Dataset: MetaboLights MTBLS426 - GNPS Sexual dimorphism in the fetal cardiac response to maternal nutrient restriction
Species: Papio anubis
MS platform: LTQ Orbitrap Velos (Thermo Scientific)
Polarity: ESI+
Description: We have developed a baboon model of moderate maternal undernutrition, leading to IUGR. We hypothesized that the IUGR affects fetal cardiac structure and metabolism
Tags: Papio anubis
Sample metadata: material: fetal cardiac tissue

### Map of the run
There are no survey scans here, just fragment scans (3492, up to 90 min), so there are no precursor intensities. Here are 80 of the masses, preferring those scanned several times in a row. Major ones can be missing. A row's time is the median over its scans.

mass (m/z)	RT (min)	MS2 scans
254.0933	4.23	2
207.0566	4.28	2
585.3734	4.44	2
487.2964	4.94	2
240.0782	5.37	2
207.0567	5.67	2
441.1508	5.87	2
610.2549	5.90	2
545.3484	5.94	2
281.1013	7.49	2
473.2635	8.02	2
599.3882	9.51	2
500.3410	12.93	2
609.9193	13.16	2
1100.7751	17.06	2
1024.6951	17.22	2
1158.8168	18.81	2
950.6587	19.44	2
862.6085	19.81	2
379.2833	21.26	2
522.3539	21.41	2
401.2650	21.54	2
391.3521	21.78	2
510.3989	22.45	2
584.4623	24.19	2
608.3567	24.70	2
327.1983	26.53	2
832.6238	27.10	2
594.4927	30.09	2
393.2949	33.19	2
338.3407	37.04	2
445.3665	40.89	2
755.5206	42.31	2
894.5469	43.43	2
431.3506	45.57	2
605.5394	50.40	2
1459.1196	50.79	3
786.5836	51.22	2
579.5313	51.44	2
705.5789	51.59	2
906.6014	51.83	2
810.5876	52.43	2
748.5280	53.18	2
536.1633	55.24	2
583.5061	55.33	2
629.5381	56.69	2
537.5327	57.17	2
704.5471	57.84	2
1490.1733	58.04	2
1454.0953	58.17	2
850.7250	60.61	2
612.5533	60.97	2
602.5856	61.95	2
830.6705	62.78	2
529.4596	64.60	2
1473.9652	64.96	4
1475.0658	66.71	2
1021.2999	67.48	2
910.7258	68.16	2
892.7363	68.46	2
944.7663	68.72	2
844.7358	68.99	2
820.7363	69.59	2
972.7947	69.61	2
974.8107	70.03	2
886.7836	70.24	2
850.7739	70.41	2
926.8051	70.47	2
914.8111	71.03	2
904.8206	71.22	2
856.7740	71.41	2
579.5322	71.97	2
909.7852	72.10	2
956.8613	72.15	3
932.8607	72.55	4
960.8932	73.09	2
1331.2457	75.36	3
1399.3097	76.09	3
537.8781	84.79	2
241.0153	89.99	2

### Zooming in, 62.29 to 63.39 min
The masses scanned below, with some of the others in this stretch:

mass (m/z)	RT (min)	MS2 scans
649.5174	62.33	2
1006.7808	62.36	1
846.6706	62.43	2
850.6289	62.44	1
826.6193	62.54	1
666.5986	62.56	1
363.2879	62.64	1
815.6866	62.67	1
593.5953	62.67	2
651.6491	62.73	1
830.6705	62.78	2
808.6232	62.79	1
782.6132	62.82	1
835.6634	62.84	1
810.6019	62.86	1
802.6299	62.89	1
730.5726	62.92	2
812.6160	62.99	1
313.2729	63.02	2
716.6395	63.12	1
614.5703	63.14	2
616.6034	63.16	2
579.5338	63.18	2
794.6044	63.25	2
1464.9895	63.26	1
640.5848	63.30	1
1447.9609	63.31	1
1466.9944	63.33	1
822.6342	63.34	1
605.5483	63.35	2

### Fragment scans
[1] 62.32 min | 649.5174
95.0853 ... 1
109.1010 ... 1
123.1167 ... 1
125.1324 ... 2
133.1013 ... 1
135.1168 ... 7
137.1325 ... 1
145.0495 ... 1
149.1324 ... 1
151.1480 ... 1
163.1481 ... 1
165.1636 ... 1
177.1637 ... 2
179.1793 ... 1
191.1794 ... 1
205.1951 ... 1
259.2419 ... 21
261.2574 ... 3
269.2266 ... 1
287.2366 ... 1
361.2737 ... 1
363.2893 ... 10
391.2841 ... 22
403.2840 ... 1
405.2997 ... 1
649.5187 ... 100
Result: By mass alone: 165.1636 C12H21+, 149.1324 C11H17+, 135.1168 C10H15+, 125.1324 C9H17+, 109.1010 C8H13+. Ranked ion formulas (unconfirmed): C43H69O4+ 0.40.

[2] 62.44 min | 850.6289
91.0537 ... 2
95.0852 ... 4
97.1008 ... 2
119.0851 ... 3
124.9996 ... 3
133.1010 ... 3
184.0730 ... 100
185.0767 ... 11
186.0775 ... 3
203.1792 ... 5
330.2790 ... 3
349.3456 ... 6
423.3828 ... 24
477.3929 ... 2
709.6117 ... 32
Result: Composition C49H89NO8P+; not identified further.
Fragment ions:
- m/z 184.0730 C5H15NO4P+
- m/z 203.1792 C15H23+
- m/z 349.3456 C24H45O+
- m/z 423.3828 C27H51O3+
- m/z 709.6117 C47H81O4+

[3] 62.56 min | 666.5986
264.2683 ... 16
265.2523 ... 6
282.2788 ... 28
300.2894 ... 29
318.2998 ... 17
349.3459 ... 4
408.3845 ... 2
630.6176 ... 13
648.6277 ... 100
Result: Tentative composition C41H80NO5+. Some main peaks are unassigned, so the spectrum may be mixed.

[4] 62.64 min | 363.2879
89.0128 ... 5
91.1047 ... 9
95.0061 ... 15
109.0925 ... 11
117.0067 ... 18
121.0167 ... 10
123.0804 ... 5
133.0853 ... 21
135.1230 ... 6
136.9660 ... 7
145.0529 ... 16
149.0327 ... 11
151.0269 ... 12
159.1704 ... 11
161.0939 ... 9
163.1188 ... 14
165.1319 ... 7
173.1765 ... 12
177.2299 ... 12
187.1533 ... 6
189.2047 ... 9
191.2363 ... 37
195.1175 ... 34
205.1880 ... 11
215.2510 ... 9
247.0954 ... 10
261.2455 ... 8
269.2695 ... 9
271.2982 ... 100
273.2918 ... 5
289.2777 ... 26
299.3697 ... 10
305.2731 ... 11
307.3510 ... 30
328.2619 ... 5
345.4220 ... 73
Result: Tentative composition C23H39O3+. Some main peaks are unassigned, so the spectrum may be mixed.

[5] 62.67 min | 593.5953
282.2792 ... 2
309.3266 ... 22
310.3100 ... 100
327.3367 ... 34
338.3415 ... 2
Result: Likely CCCCCCCCCCCCCCCCCC(=O)NCCNC(=O)CCCCCCCCCCCCCCCCC or a close isomer (C38H76N2O2, [M+H]+). Likely class: Fatty Acyls.
Fragment ions:
- m/z 309.3266 C20H41N2+
- m/z 310.3100 C20H40NO+
- m/z 327.3367 C20H43N2O+

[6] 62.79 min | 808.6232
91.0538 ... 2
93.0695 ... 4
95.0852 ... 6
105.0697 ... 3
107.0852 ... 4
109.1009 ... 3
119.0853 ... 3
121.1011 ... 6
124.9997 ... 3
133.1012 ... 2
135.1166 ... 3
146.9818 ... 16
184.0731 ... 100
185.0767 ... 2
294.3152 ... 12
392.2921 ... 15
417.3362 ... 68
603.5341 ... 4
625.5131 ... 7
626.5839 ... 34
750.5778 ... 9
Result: Composition C47H87NO7P+; not identified further.
Fragment ions:
- m/z 95.0852 C7H11+
- m/z 121.1011 C9H13+
- m/z 184.0731 C5H15NO4P+
- m/z 294.3152 C20H40N+
- m/z 417.3362 C27H45O3+
- m/z 603.5341 C39H71O4+
- m/z 625.5131 C34H74O7P+
- m/z 626.5839 C42H76NO2+
- m/z 750.5778 C44H81NO6P+ loss of C3H6O

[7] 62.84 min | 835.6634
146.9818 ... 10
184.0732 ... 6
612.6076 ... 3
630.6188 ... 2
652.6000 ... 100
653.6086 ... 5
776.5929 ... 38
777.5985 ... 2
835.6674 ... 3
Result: C47H93N2NaO6P+; most likely C47H93N2O6P as [M+Na]+. No structure assigned.
Fragment ions:
- m/z 146.9818 C2H5NaO4P+
- m/z 776.5929 C44H84NNaO6P+ loss of C3H9N
- m/z 835.6674 C47H93N2NaO6P+ precursor

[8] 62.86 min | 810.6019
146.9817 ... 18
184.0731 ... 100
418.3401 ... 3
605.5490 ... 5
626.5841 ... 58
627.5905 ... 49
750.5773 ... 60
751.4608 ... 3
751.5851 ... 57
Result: C46H85NO8P+; most likely C46H84NO8P as [M+H]+. No structure assigned.
Fragment ions:
- m/z 184.0731 C5H15NO4P+
- m/z 605.5490 C39H73O4+
- m/z 626.5841 C42H76NO2+
- m/z 627.5905 C39H79O5+
- m/z 750.5773 C44H81NO6P+ loss of C2H4O2
- m/z 751.5851 C44H82NO6P+•

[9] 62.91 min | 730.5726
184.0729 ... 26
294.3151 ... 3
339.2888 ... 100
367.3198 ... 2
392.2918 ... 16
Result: Composition C41H81NO7P+; not identified further. Likely class: Glycerophospholipids.
Fragment ions:
- m/z 184.0729 C5H15NO4P+
- m/z 339.2888 C21H39O3+

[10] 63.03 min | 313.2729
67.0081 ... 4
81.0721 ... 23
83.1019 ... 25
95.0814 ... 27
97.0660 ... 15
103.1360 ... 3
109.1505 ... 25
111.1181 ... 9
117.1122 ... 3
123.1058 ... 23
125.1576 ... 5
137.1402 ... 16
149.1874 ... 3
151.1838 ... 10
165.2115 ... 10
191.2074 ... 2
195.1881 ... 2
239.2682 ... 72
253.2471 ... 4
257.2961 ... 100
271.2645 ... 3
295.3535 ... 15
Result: Tentative composition C19H37O3+. Some main peaks are unassigned, so the spectrum may be mixed.

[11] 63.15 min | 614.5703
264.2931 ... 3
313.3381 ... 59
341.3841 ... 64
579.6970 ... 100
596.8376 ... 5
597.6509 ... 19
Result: Composition C37H76NO5+; not identified further. A better scan would help confirm this. Some main peaks are unassigned, so the spectrum may be mixed.

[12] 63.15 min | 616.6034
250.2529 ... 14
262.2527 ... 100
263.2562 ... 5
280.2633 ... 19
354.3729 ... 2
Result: Tentatively the lipid Cer 41:2;O2 (C41H79NO3, [M+H-H2O]+).
Fragment ions:
- m/z 250.2529 C17H32N+
- m/z 262.2527 C18H32N+
- m/z 280.2633 C18H34NO+

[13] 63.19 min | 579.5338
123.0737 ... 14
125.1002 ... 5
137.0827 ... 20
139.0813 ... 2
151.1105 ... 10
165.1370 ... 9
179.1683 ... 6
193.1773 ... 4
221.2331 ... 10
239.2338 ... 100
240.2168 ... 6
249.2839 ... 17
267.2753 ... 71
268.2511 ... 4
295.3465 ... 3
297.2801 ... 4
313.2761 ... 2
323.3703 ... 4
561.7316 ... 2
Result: Composition C37H71O4+; not identified further. A better scan would help confirm this. Some main peaks are unassigned, so the spectrum may be mixed.

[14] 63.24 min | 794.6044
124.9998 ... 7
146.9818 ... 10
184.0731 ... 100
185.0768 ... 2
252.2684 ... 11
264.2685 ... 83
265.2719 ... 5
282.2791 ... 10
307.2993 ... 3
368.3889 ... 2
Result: C46H85NO7P+; most likely C46H84NO7P as [M+H]+. No structure assigned. Likely class: Glycerophospholipids.
Fragment ions:
- m/z 124.9998 C2H6O4P+
- m/z 184.0731 C5H15NO4P+
- m/z 252.2684 C17H34N+
- m/z 264.2685 C18H34N+
- m/z 282.2791 C18H36NO+

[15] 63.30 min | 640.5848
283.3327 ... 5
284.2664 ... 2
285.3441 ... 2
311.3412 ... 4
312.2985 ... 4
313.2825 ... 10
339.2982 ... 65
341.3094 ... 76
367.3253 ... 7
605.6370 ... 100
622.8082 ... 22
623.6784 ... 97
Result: Composition C39H78NO5+; not identified further. Some main peaks are unassigned, so the spectrum may be mixed.

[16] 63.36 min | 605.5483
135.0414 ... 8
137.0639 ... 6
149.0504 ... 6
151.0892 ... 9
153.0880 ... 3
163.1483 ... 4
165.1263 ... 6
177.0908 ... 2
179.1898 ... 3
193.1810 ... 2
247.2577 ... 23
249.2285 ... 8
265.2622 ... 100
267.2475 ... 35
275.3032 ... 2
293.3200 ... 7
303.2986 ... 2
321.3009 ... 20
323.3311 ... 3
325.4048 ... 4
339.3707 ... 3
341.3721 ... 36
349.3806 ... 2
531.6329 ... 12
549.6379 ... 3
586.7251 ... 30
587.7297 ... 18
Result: Composition C39H73O4+; not identified further. A better scan would help confirm this. Some main peaks are unassigned, so the spectrum may be mixed.

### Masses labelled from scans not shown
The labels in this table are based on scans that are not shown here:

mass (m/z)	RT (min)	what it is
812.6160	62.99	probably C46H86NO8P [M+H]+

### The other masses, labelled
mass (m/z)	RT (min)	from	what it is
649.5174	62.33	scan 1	not assigned
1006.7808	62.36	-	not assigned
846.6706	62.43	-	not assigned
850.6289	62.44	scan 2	C49H89NO8P+
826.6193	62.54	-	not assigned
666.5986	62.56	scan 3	tentatively C41H80NO5+ (the spectrum may be mixed)
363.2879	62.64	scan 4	tentatively C23H39O3+ (the spectrum may be mixed)
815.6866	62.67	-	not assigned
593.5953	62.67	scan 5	likely CCCCCCCCCCCCCCCCCC(=O)NCCNC(=O)CCCCCCCCCCCCCCCCC or an isomer, C38H76N2O2 [M+H]+, usually a lab contaminant
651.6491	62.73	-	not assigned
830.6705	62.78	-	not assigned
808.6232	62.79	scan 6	C47H87NO7P+
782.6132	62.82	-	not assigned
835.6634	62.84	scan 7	probably C47H93N2O6P [M+Na]+
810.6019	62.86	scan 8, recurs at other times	probably C46H84NO8P [M+H]+ (perhaps background, or a peak's tail)
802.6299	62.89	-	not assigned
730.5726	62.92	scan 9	C41H81NO7P+
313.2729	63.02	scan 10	tentatively C19H37O3+ (the spectrum may be mixed)
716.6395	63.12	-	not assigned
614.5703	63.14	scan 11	probably C37H76NO5+ (the spectrum may be mixed)
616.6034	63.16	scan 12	tentatively Cer 41:2;O2, C41H79NO3 [M+H-H2O]+
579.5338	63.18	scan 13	probably C37H71O4+ (the spectrum may be mixed)
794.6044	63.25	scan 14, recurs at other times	probably C46H84NO7P [M+H]+ (perhaps background, or a peak's tail)
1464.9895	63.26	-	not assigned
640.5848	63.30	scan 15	probably C39H78NO5+ (the spectrum may be mixed)
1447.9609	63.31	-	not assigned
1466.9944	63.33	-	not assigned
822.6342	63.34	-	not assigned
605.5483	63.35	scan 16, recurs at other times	probably C39H73O4+ (the spectrum may be mixed) (perhaps background, or a peak's tail)